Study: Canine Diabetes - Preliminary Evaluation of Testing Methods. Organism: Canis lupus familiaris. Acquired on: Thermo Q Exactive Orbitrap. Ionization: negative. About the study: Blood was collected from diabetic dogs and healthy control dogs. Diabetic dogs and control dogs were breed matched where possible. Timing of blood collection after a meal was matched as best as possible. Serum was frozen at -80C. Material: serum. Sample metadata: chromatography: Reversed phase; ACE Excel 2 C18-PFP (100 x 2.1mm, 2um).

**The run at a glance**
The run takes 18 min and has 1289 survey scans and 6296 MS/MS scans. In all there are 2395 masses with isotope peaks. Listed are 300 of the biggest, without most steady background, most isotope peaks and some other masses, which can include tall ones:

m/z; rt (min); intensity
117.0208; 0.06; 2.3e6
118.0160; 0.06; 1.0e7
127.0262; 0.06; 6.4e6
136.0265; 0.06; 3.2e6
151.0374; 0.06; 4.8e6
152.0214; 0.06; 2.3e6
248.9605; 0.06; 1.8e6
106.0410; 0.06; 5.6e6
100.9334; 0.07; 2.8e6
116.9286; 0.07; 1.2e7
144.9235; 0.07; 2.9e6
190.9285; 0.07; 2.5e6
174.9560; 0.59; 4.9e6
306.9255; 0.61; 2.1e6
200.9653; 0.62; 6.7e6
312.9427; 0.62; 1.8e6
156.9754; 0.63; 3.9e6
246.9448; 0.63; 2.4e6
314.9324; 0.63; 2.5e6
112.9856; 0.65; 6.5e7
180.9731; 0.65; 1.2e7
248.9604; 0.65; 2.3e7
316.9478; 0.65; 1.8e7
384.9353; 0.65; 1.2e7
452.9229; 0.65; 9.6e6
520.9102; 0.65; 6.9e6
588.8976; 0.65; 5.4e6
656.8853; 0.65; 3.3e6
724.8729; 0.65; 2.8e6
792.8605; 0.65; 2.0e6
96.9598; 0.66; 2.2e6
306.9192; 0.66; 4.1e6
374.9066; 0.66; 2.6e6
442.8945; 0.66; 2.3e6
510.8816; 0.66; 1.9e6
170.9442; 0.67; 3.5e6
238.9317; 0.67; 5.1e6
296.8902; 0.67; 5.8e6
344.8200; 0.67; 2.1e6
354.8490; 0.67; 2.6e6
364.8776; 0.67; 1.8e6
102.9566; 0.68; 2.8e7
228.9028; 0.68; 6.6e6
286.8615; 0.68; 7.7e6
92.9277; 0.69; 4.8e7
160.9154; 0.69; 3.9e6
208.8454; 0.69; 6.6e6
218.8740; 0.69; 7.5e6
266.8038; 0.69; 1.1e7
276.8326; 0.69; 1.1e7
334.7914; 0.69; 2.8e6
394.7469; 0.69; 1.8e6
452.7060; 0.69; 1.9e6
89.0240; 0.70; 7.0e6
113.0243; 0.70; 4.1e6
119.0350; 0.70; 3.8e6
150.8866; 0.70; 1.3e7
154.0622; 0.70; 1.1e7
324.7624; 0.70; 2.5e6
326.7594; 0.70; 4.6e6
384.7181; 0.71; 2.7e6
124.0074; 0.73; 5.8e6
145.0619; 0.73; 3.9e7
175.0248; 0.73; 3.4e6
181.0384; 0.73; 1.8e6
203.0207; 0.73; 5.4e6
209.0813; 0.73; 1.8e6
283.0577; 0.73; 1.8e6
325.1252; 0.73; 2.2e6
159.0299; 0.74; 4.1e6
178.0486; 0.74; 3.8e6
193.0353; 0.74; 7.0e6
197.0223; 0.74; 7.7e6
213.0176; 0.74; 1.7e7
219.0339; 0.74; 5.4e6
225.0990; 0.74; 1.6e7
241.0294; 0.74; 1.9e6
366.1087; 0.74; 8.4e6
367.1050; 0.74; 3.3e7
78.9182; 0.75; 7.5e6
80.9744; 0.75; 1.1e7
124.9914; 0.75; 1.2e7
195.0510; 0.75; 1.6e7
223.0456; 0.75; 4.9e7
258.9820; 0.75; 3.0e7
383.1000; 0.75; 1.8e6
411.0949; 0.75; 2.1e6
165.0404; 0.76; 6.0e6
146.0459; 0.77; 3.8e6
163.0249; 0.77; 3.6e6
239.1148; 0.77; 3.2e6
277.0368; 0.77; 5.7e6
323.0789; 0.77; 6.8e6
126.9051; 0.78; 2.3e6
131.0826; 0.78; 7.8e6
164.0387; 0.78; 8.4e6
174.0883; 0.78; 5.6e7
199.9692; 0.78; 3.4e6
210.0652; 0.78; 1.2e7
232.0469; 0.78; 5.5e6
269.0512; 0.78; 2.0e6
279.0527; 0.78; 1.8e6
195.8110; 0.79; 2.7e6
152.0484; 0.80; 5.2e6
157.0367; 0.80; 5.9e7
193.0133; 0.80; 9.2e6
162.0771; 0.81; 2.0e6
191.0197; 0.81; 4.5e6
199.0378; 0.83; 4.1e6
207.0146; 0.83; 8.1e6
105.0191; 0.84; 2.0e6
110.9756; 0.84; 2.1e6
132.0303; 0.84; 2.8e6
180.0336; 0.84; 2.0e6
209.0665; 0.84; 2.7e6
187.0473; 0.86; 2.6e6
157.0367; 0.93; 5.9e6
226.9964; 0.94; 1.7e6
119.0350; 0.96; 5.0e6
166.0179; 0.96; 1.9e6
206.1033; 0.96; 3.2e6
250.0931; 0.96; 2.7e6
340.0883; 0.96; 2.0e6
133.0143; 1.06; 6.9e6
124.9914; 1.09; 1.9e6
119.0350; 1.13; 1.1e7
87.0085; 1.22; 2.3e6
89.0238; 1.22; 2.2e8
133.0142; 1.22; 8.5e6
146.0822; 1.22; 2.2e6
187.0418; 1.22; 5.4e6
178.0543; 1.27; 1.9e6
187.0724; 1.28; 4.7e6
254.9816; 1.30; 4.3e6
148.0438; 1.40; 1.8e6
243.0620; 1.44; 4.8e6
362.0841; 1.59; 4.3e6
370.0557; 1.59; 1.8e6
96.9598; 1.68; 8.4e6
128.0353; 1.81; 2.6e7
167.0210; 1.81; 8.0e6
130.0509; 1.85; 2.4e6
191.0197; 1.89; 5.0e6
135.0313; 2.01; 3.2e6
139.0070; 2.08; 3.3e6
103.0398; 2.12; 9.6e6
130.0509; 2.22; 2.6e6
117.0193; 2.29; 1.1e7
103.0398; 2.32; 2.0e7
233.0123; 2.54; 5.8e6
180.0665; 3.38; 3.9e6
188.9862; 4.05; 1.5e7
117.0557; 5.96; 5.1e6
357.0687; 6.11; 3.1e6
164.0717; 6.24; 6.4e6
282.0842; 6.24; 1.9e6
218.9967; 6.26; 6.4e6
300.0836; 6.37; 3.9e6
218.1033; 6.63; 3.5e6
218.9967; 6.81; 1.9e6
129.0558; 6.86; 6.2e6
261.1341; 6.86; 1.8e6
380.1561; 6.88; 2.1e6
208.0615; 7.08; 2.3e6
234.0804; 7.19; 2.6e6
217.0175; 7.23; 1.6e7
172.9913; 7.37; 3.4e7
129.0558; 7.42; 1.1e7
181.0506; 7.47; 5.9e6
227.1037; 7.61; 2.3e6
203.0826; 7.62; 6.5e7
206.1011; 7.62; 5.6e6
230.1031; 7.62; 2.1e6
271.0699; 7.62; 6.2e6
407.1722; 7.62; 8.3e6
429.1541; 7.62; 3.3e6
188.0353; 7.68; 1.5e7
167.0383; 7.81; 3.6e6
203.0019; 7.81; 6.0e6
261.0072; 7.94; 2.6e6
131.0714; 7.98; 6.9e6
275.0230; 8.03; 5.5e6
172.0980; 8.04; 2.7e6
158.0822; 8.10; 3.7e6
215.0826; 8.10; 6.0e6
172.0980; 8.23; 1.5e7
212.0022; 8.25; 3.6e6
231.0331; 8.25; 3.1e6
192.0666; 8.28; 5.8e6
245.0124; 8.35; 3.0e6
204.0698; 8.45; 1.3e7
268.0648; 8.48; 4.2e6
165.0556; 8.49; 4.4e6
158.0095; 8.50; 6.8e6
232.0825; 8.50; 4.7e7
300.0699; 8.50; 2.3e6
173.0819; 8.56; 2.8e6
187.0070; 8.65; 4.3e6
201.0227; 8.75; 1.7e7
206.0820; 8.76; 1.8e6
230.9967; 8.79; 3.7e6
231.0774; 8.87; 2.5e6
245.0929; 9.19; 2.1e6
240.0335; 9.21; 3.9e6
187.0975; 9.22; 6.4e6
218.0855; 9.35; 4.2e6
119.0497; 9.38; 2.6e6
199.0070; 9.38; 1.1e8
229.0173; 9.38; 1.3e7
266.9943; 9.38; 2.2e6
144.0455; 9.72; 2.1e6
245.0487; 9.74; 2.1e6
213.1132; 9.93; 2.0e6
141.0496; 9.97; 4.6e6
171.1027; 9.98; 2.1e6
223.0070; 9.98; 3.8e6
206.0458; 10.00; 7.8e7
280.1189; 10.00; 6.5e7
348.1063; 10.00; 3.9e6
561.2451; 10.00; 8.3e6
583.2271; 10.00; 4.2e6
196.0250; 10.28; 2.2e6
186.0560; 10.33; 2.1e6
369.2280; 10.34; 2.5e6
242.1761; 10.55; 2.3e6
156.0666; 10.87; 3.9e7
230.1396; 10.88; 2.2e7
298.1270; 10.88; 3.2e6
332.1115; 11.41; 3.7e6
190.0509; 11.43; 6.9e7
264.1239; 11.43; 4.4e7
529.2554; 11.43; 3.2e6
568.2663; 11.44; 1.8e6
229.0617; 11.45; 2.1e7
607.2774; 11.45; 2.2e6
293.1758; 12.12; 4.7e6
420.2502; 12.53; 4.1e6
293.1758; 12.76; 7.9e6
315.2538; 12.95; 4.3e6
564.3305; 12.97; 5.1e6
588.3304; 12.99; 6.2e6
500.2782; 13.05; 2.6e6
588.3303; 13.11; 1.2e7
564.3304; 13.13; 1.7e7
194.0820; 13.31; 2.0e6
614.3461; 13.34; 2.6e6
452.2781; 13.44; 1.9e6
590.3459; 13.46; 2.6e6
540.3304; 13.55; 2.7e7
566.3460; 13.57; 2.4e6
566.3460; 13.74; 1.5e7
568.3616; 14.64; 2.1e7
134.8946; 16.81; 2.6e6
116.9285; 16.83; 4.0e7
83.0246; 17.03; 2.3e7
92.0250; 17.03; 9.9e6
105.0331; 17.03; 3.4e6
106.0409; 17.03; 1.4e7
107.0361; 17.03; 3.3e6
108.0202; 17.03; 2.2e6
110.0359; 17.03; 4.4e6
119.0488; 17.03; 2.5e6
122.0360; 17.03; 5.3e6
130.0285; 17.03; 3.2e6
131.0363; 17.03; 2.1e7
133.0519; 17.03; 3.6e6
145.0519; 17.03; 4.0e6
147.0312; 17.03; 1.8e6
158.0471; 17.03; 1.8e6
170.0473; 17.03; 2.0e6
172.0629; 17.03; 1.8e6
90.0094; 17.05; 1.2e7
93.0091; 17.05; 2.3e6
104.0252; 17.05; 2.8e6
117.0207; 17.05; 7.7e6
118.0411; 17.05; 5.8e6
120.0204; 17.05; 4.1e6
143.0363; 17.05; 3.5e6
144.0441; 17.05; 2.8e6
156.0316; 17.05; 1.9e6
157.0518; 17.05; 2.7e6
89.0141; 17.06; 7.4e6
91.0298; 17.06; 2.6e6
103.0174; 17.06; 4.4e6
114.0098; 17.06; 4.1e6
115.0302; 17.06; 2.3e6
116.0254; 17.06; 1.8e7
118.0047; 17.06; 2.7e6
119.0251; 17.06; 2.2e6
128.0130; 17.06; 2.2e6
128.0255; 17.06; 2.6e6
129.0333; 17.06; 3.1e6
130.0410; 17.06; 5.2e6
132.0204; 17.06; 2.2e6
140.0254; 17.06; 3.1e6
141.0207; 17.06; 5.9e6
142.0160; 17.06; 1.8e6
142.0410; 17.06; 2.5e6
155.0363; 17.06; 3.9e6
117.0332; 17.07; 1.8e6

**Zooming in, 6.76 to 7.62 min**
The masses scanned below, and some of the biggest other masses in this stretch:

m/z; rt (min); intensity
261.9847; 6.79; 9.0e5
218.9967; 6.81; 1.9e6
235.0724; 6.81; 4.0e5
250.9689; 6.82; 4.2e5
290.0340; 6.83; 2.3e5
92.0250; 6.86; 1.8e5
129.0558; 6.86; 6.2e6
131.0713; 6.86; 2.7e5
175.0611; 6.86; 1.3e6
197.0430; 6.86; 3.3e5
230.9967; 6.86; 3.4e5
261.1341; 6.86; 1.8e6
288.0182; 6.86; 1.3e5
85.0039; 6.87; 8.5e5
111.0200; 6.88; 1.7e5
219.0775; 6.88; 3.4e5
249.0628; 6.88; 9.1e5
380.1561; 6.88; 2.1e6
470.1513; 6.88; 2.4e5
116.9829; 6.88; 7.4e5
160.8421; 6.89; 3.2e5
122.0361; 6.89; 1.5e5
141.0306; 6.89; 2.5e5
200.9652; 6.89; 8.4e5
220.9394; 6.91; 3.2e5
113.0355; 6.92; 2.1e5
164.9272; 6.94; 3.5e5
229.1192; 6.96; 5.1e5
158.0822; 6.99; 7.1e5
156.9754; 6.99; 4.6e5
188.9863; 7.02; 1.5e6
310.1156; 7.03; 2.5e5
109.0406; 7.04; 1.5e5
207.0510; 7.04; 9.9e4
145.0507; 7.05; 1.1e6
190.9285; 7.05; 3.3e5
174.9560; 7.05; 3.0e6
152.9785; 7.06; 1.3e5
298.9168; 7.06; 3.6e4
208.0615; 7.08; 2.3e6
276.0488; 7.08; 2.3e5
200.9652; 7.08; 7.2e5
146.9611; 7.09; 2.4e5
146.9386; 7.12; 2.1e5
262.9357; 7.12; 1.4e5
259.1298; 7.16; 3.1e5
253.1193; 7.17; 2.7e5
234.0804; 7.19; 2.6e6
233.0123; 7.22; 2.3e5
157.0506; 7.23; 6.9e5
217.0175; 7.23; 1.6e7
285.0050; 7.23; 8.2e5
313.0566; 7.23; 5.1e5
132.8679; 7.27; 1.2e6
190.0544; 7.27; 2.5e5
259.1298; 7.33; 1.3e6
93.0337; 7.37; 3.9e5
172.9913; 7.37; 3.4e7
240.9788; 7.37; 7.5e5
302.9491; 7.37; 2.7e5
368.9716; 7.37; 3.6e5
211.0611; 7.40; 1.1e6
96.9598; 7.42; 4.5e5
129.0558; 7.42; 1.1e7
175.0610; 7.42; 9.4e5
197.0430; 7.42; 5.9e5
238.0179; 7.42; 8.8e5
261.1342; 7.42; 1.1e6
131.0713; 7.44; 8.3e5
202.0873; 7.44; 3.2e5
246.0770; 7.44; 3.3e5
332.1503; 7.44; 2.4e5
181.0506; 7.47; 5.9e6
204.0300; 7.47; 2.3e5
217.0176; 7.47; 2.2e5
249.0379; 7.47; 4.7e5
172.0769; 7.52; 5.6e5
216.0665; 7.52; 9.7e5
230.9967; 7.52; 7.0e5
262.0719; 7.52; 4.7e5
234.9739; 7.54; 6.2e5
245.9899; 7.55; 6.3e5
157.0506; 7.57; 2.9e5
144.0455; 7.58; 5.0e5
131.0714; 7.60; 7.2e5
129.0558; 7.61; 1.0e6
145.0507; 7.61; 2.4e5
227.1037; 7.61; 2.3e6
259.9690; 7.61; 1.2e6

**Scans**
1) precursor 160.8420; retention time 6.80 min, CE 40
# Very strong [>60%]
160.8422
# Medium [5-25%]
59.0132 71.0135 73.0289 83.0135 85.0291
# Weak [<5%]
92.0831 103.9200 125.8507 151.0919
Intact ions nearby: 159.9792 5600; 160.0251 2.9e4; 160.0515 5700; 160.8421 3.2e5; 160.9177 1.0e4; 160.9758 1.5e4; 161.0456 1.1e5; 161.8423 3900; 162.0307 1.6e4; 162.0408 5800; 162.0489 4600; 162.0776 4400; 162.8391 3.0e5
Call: Unknown.

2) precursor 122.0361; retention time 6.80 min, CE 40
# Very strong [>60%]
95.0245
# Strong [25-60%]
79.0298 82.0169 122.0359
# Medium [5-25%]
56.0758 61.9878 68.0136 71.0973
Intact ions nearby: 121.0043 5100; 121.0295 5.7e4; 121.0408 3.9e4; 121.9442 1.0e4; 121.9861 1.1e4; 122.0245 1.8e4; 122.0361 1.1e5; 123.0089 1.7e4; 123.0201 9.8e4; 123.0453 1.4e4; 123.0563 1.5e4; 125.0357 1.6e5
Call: Best ion formula, uncertain: C5H4N3O-. A better scan would help confirm this.
Peaks: 122.0359 = C5H4N3O- precursor; 95.0245 = C4H3N2O- loss of HCN; 82.0169 = C3H2N2O-•; 79.0298 = C4H3N2- loss of HNCO; 68.0136 = C3H2NO- loss of C2H2N2

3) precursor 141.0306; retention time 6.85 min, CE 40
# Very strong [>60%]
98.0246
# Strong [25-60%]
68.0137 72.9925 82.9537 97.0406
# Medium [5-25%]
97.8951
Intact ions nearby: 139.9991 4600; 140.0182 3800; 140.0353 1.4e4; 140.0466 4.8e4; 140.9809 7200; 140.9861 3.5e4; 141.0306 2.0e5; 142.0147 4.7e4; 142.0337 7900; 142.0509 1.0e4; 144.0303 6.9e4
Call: Ion formula C5H5N2O3-; adduct and structure open.
Peaks: 98.0246 = C4H4NO2- loss of HNCO; 97.0406 = C4H5N2O- loss of CO2; 72.9925 = C2HO3- loss of C3H4N2; 68.0137 = C3H2NO- loss of C2H3NO2

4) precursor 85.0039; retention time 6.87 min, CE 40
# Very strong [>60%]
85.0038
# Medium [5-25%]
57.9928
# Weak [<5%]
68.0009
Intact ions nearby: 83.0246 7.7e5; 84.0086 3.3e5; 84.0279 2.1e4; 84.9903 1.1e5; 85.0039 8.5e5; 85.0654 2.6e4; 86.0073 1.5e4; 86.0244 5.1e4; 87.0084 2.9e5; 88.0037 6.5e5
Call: C2HN2O2-; most likely C2H2N2O2 as [M-H]-. No structure assigned.
Peaks: 85.0038 = C2HN2O2- precursor; 68.0009 = C2N2O-•; 57.9928 = CNO2- loss of HCN
Ranked candidates for C2H2N2O2 [M-H]-: 1-cyano-N-hydroxyformamide, N#CC(=O)NO: 0.50; Furoxan, [O-][n+]1ccno1: 0.07; other: 0.43

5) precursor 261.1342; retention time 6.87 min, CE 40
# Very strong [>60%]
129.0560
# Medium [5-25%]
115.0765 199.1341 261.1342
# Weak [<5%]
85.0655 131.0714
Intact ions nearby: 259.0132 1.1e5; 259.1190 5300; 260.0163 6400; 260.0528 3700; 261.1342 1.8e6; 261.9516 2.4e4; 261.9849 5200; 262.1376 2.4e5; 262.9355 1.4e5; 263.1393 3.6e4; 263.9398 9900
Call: C12H21O6-; most likely C12H22O6 as [M-H]-. No structure assigned. Likely class: Fatty Acyls.
Peaks: 261.1342 = C12H21O6- precursor; 199.1341 = C11H19O3- loss of CH2O3; 129.0560 = C6H9O3-; 115.0765 = C6H11O2-; 85.0655 = C5H9O-
Ranked candidates for C12H22O6 [M-H]-: 2,3-dihydroxy-2,3-bis(2-methylpropyl)butanedioic acid, CC(C)CC(O)(C(=O)O)C(O)(CC(C)C)C(=O)O: 0.11; 2,3-dibutyl-2,3-dihydroxybutanedioic acid, CCCCC(O)(C(=O)O)C(O)(CCCC)C(=O)O: 0.11; 2,3-di(butan-2-yl)-2,3-dihydroxybutanedioic acid, CCC(C)C(O)(C(=O)O)C(O)(C(=O)O)C(C)CC: 0.04; other: 0.74

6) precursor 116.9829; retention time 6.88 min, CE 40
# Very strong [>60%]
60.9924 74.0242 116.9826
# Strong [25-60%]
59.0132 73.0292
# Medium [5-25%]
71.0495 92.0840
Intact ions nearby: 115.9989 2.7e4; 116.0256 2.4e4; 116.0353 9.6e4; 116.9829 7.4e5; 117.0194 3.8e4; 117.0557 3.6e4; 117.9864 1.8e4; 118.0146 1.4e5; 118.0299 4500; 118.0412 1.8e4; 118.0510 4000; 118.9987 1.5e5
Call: C3HO5-; most likely C3H2O5 as [M-H]-. No structure assigned.

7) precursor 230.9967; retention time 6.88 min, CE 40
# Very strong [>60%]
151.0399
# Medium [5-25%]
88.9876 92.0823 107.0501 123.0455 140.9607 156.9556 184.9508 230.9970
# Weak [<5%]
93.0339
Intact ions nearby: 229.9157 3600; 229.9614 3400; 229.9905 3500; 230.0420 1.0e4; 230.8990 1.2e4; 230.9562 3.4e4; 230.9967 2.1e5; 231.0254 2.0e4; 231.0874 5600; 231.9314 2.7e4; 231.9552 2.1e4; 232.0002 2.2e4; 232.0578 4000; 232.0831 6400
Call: Tentatively 2-[4-(sulfooxy)phenyl]acetic acid, O=C(O)Cc1ccc(OS(=O)(=O)O)cc1 or a related isomer (C8H8O6S, [M-H]-). Likely class: Organic sulfuric acids and derivatives.
Peaks: 230.9970 = C8H7O6S- precursor; 151.0399 = C8H7O3- loss of SO3; 123.0455 = C7H7O2-; 107.0501 = C7H7O-; 88.9876 = C2HO4-
Ranked candidates for C8H8O6S [M-H]-: 2-[4-(sulfooxy)phenyl]acetic acid, O=C(O)Cc1ccc(OS(=O)(=O)O)cc1: 0.41; 2-Hydroxyphenylacetic acid sulfate, O=C(O)Cc1ccccc1OS(=O)(=O)O: 0.03; other: 0.56

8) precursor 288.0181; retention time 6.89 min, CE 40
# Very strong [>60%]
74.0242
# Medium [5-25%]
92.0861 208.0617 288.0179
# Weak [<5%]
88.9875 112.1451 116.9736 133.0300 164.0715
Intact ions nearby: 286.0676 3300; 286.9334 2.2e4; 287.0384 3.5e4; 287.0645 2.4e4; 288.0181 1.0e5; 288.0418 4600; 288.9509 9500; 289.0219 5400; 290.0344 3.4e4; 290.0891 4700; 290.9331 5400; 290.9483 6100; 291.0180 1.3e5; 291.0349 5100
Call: C10H10NO7S-; most likely C10H11NO7S as [M-H]-. No structure assigned. Likely class: Carboxylic acids and derivatives.
Peaks: 288.0179 = C10H10NO7S- precursor; 208.0617 = C10H10NO4- loss of SO3; 164.0715 = C9H10NO2-; 133.0300 = C8H5O2-; 88.9875 = C2HO4-; 74.0242 = C2H4NO2-
Ranked candidates for C10H11NO7S [M-H]-: O=C(O)CNC(=O)Cc1ccc(OS(=O)(=O)O)cc1 (in silico): 0.17; other: 0.83

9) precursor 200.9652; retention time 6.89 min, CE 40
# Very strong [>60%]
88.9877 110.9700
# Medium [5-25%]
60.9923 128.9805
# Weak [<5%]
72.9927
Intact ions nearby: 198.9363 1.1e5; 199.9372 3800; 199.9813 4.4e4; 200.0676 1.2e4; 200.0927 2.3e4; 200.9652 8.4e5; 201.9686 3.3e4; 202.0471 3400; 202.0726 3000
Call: Reads as inorganic or metal-containing ion.

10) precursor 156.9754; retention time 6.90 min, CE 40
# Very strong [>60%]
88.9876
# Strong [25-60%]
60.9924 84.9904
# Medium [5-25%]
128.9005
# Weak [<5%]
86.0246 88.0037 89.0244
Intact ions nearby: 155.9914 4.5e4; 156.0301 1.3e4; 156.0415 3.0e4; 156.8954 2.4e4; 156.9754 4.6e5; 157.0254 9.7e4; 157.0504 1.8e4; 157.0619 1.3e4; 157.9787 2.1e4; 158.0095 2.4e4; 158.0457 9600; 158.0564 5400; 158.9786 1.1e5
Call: Reads as magnesium adduct ion (MgC5H2O3Na-).

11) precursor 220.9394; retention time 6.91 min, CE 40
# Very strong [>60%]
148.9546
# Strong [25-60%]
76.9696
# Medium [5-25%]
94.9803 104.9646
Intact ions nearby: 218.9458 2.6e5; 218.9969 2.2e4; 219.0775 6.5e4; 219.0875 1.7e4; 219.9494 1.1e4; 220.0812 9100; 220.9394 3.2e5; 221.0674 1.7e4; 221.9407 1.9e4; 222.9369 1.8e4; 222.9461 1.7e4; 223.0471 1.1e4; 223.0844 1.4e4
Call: Reads as inorganic or metal-containing ion.

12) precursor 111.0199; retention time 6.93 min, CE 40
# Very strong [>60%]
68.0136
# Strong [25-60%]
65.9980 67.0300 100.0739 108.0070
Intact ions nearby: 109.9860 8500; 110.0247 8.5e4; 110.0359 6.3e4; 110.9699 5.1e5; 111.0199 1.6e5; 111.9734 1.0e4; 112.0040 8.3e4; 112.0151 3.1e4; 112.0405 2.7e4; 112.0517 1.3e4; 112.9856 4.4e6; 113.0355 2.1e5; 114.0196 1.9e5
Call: Ion formula C4H3N2O2-; adduct and structure open.
Peaks: 68.0136 = C3H2NO- loss of HNCO; 67.0300 = C3H3N2- loss of CO2; 65.9980 = C3NO- loss of CH3NO

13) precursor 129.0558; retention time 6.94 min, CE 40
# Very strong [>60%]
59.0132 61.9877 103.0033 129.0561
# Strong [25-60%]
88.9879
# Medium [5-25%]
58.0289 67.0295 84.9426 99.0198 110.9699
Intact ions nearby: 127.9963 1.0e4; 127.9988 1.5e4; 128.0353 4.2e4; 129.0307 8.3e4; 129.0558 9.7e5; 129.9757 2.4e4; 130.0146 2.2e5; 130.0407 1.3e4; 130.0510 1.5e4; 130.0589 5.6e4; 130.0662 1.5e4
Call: Ion formula C6H9O3-; adduct and structure open. A better scan would help confirm this. Much of the strong signal is not assigned to this ion.

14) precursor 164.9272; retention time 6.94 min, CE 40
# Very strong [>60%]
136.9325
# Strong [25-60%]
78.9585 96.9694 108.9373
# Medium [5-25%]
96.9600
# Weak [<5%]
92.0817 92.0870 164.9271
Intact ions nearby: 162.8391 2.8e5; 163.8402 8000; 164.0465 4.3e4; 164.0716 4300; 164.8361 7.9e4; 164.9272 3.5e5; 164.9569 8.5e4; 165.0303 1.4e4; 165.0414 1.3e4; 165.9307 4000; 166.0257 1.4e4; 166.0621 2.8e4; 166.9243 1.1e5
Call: Reads as inorganic or metal-containing ion.

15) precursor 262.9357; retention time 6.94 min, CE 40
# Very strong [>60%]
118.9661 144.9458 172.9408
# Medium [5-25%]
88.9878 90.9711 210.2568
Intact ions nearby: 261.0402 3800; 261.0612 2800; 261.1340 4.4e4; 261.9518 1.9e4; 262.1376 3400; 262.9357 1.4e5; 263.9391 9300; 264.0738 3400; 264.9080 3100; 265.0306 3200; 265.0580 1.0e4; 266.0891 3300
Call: Reads as inorganic or metal-containing ion.

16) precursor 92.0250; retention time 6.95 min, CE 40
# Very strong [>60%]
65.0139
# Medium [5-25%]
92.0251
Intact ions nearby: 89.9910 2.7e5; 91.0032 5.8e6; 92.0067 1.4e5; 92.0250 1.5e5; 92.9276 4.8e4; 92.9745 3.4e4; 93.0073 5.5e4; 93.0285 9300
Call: C4H2N3-; most likely C4H3N3 as [M-H]-. No structure assigned. Likely class: Organonitrogen compounds.
Peaks: 92.0251 = C4H2N3- precursor; 65.0139 = C3HN2- loss of HCN
Ranked candidates for C4H3N3 [M-H]-: 2-(aminomethylidene)propanedinitrile, N#CC(C#N)=CN: 0.29; 2-aminobut-2-enedinitrile, N#CC=C(N)C#N: 0.05; 1H-pyrazole-4-carbonitrile, N#Cc1cn[nH]c1: 0.04; other: 0.62

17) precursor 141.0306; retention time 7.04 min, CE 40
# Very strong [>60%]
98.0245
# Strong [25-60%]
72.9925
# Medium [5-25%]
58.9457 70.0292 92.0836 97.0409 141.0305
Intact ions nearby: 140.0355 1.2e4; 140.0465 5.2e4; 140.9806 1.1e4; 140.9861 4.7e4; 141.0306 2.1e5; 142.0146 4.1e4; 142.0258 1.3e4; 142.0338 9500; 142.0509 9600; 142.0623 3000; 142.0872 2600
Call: Ion formula C5H5N2O3-; adduct and structure open.
Peaks: 141.0305 = C5H5N2O3- precursor; 98.0245 = C4H4NO2- loss of HNCO; 97.0409 = C4H5N2O- loss of CO2; 72.9925 = C2HO3- loss of C3H4N2; 70.0292 = C3H4NO- loss of C2HNO2

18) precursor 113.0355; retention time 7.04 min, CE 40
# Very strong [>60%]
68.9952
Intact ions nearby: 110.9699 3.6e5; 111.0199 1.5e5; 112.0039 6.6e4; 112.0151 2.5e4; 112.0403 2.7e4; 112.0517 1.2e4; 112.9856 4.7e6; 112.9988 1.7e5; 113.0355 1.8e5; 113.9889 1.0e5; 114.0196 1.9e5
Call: Best ion formula, uncertain: C4H5N2O2-. A better scan would help confirm this. Much of the strong signal is not assigned to this ion. The spectrum may be mixed.

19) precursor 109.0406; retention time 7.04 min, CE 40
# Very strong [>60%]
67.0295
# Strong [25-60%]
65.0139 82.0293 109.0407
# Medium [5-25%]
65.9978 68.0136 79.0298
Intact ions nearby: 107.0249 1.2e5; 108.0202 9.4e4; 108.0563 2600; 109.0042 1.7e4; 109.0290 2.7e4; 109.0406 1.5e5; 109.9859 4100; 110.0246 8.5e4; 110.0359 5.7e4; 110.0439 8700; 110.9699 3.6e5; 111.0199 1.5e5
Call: C5H5N2O-; most likely C5H6N2O as [M-H]-. No structure assigned.
Peaks: 109.0407 = C5H5N2O- precursor; 82.0293 = C4H4NO- loss of HCN; 79.0298 = C4H3N2- loss of CH2O; 68.0136 = C3H2NO- loss of C2H3N; 67.0295 = C3H3N2- loss of C2H2O; 65.9978 = C3NO- loss of C2H5N; 65.0139 = C3HN2- loss of C2H4O
Ranked candidates for C5H6N2O [M-H]-: N-[(Z)-2-cyanoethenyl]acetamide, CC(=O)NC=CC#N: 0.48; N-(1-cyanoethenyl)acetamide, C=C(C#N)NC(C)=O: 0.08; 1-acetylaziridine-2-carbonitrile, CC(=O)N1CC1C#N: 0.04; 2-(2,5-dihydro-1,2-oxazol-3-yl)acetonitrile, N#CCC1=CCON1: 0.03; other: 0.37

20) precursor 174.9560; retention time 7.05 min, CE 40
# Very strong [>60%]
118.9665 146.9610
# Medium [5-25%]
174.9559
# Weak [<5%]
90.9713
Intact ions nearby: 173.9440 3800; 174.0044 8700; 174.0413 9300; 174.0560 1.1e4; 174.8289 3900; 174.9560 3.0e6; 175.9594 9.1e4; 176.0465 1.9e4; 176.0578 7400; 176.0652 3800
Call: Reads as calcium adduct ion (CaC3H3O6-).

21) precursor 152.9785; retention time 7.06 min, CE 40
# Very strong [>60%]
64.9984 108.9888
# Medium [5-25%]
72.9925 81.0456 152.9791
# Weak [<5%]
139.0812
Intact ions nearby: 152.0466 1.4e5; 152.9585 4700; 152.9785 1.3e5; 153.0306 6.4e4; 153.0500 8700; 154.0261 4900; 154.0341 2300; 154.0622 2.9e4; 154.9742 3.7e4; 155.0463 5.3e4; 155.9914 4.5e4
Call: Reads as inorganic or metal-containing ion. A better scan would help confirm this.

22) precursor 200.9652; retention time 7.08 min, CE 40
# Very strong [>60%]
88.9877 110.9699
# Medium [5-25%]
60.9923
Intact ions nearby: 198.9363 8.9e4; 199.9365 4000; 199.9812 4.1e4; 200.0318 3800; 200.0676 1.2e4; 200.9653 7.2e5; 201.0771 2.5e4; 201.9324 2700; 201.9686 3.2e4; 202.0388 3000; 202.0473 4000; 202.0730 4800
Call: Reads as inorganic or metal-containing ion.

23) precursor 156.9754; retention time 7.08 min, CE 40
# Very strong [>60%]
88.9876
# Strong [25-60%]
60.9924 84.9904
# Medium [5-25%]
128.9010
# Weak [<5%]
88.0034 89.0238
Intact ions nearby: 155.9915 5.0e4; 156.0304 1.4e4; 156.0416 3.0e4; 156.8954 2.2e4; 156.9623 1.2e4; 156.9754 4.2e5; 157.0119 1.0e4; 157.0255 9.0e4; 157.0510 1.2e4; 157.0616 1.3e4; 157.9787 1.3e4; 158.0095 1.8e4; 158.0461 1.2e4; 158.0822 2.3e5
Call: Reads as magnesium adduct ion (MgC5H2O3Na-).

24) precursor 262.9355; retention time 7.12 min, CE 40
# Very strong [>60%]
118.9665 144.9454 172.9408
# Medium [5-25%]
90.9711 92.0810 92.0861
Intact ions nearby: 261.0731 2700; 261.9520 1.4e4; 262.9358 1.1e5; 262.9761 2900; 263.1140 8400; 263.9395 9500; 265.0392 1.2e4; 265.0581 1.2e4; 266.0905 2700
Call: Reads as inorganic or metal-containing ion.

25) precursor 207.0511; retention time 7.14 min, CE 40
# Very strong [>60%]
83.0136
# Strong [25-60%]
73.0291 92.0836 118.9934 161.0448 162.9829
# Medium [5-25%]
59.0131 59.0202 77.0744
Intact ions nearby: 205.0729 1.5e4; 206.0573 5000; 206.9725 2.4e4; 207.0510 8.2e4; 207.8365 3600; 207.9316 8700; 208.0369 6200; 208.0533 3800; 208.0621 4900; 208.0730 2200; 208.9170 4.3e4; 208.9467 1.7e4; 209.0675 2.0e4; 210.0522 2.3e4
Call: Ion formula C7H11O7-; adduct and structure open.
Peaks: 161.0448 = C6H9O5- loss of CH2O2; 83.0136 = C4H3O2-; 73.0291 = C3H5O2-; 59.0131 = C2H3O2-

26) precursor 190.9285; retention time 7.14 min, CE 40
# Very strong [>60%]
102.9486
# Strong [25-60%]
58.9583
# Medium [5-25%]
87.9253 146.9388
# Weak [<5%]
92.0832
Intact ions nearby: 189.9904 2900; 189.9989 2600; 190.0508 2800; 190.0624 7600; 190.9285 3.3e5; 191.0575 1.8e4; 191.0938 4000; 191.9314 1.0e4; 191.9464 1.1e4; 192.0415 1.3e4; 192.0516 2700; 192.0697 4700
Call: Reads as inorganic or metal-containing ion.

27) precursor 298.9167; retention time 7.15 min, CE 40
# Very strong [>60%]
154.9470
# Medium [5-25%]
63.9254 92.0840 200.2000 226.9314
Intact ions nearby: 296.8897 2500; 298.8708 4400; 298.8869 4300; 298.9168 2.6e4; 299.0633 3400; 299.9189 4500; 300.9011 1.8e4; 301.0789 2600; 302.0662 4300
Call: Reads as inorganic or metal-containing ion.

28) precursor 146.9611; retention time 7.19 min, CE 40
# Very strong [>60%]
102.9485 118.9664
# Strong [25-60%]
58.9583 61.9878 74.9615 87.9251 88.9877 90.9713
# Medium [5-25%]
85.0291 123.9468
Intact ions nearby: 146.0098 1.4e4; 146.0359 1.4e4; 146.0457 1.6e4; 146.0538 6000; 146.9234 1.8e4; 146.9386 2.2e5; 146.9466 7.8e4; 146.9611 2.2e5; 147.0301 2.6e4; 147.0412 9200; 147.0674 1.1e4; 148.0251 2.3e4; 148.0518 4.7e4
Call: Reads as inorganic or metal-containing ion. The spectrum may be mixed.

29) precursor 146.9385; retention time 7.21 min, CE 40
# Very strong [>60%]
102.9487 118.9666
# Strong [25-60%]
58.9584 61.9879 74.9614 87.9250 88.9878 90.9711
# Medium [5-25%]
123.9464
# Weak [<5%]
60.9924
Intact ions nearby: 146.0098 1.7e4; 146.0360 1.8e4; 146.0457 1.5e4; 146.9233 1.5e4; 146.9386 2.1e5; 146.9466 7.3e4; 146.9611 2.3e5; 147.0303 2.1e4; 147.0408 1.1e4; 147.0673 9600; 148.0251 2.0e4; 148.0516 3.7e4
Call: Reads as inorganic or metal-containing ion. The spectrum may be mixed.

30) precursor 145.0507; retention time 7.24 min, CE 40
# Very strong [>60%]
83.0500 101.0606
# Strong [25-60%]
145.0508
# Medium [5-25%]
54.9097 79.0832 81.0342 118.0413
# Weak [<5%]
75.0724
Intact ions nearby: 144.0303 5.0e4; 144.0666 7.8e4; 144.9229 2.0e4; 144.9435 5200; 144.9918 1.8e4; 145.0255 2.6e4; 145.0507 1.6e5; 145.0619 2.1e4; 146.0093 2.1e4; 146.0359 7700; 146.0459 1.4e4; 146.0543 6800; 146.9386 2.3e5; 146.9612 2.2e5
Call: Ion formula C6H9O4-; adduct and structure open. Likely class: Fatty Acyls.
Peaks: 145.0508 = C6H9O4- precursor; 101.0606 = C5H9O2- loss of CO2; 83.0500 = C5H7O- loss of CH2O3; 81.0342 = C5H5O- loss of CH2O2 + H2O

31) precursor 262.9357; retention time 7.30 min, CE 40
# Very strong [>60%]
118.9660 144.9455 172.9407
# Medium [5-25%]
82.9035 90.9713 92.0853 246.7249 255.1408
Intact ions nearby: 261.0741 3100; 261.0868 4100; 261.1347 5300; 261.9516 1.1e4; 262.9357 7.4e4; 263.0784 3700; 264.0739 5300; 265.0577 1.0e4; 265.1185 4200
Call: Reads as inorganic or metal-containing ion.

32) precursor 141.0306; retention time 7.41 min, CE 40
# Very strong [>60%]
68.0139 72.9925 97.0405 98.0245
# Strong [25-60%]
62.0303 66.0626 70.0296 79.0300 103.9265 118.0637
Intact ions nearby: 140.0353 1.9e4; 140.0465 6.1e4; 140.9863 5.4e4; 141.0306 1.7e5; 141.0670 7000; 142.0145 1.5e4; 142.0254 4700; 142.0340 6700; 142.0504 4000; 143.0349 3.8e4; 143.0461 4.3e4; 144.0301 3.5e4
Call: Ion formula C5H5N2O3-; adduct and structure open.
Peaks: 98.0245 = C4H4NO2- loss of HNCO; 97.0405 = C4H5N2O- loss of CO2; 79.0300 = C4H3N2- loss of CH2O3; 72.9925 = C2HO3- loss of C3H4N2; 70.0296 = C3H4NO- loss of C2HNO2; 68.0139 = C3H2NO- loss of C2H3NO2

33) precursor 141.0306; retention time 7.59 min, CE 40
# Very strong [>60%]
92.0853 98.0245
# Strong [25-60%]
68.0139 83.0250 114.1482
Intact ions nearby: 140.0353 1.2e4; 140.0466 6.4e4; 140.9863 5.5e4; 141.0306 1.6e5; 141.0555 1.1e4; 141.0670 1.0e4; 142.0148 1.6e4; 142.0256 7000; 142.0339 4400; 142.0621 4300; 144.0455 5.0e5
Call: Ion formula C5H5N2O3-; adduct and structure open.
Peaks: 98.0245 = C4H4NO2- loss of HNCO; 83.0250 = C3H3N2O- loss of C2H2O2; 68.0139 = C3H2NO- loss of C2H3NO2

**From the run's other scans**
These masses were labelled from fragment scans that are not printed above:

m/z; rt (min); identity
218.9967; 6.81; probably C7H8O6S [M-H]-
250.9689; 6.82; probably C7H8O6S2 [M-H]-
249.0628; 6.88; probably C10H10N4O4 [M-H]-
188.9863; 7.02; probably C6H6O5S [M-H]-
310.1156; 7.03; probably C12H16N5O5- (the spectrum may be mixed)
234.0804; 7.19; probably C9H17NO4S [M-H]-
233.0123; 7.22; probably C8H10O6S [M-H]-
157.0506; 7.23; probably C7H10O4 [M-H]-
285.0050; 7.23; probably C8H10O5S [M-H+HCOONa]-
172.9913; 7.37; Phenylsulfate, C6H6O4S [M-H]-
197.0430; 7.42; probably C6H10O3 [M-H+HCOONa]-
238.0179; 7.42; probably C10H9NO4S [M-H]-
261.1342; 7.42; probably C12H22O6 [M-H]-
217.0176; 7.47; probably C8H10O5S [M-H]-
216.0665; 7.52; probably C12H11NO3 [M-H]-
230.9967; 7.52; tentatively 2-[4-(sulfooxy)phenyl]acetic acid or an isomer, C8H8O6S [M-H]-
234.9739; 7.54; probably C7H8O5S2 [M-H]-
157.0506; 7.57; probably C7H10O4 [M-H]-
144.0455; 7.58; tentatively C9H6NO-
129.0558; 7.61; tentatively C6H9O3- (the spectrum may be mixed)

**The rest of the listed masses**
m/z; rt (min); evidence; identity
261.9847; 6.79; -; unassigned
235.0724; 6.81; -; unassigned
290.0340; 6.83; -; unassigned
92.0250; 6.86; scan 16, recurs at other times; probably C4H3N3 [M-H]- (perhaps background, or a peak's tail)
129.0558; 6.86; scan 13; probably C6H9O3- (the spectrum may be mixed), which with 175.0611 and 197.0430 fits [M-H]- of C6H10O3
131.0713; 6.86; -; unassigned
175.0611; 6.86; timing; probably [M+HCOO]- of the molecule that gives 129.0558 (C6H10O3)
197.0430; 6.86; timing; probably [M-H+HCOONa]- of the molecule that gives 129.0558 (C6H10O3)
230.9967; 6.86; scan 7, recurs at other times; tentatively 2-[4-(sulfooxy)phenyl]acetic acid or an isomer, C8H8O6S [M-H]- (perhaps background, or a peak's tail)
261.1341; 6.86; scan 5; probably C12H22O6 [M-H]-
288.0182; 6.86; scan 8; probably C10H11NO7S [M-H]-
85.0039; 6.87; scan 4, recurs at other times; probably C2H2N2O2 [M-H]- (perhaps background, or a peak's tail)
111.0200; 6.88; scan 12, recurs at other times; C4H3N2O2- (perhaps background, or a peak's tail)
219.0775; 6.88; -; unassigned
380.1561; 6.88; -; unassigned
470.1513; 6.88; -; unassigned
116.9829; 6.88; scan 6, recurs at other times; probably C3H2O5 [M-H]- (perhaps background, or a peak's tail)
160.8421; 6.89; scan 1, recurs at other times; unassigned (perhaps background, or a peak's tail)
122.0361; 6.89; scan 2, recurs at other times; tentatively C5H4N3O- (perhaps background, or a peak's tail)
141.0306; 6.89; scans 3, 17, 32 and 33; C5H5N2O3-
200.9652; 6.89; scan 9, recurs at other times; probably an inorganic or metal-containing ion (perhaps background, or a peak's tail)
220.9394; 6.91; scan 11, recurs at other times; probably an inorganic or metal-containing ion (perhaps background, or a peak's tail)
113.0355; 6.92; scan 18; tentatively C4H5N2O2- (the spectrum may be mixed)
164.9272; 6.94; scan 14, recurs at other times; probably an inorganic or metal-containing ion (perhaps background, or a peak's tail)
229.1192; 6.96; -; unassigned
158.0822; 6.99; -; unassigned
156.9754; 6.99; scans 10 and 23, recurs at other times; probably a magnesium adduct ion (perhaps background, or a peak's tail)
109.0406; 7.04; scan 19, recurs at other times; probably C5H6N2O [M-H]- (perhaps background, or a peak's tail)
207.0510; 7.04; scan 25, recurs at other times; C7H11O7- (perhaps background, or a peak's tail)
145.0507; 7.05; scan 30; C6H9O4-
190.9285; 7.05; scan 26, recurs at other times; probably an inorganic or metal-containing ion (perhaps background, or a peak's tail)
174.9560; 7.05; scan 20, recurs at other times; probably a calcium adduct ion (perhaps background, or a peak's tail)
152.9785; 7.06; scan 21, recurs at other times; probably an inorganic or metal-containing ion (perhaps background, or a peak's tail)
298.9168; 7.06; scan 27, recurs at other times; probably an inorganic or metal-containing ion (perhaps background, or a peak's tail)
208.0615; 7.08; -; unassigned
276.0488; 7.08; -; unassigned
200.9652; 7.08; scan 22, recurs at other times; probably an inorganic or metal-containing ion (perhaps background, or a peak's tail)
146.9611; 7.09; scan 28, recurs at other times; probably an inorganic or metal-containing ion (perhaps background, or a peak's tail)
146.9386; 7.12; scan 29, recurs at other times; probably an inorganic or metal-containing ion (perhaps background, or a peak's tail)
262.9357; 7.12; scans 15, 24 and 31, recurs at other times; probably an inorganic or metal-containing ion (perhaps background, or a peak's tail)
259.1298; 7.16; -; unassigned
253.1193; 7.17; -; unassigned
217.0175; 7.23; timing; probably [M-H]- of the molecule that gives 285.0050 (C8H10O5S)
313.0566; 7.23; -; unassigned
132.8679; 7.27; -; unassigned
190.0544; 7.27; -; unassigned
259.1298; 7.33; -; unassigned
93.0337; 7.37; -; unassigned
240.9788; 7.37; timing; probably [M-H+HCOONa]- of the molecule that gives 172.9913 (Phenylsulfate)
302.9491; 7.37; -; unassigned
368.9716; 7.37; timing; probably [2M+Na-2H]- of the molecule that gives 172.9913 (Phenylsulfate)
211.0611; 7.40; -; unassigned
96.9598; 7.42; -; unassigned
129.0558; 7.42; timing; probably [M-H]- of the molecule that gives 197.0430 (C6H10O3)
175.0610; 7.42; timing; probably [M+HCOO]- of the molecule that gives 197.0430 (C6H10O3)
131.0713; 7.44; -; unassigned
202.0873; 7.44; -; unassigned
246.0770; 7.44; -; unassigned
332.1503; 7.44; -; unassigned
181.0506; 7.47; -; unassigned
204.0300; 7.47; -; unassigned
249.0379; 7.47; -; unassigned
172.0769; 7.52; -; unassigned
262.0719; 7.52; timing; probably [M+HCOO]- of the molecule that gives 216.0665 (C12H11NO3)
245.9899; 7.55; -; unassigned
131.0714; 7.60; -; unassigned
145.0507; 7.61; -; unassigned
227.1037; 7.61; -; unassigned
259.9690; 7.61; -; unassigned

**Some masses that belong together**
- At 6.86 min, 3 masses probably come from one molecule, C6H10O3: 129.0558 [M-H]-, 175.0611 [M+HCOO]- and 197.0430 [M-H+HCOONa]-.
- At 7.23 min, 2 masses probably come from one molecule, C8H10O5S: 285.0050 [M-H+HCOONa]- and 217.0175 [M-H]-.
- At 7.37 min, 3 masses probably come from one molecule, Phenylsulfate (C6H6O4S): 172.9913 [M-H]-, 240.9788 [M-H+HCOONa]- and 368.9716 [2M+Na-2H]-.
- At 7.42 min, 3 masses probably come from one molecule, C6H10O3: 197.0430 [M-H+HCOONa]-, 129.0558 [M-H]- and 175.0610 [M+HCOO]-.
- At 7.52 min, 2 masses probably come from one molecule, C12H11NO3: 216.0665 [M-H]- and 262.0719 [M+HCOO]-.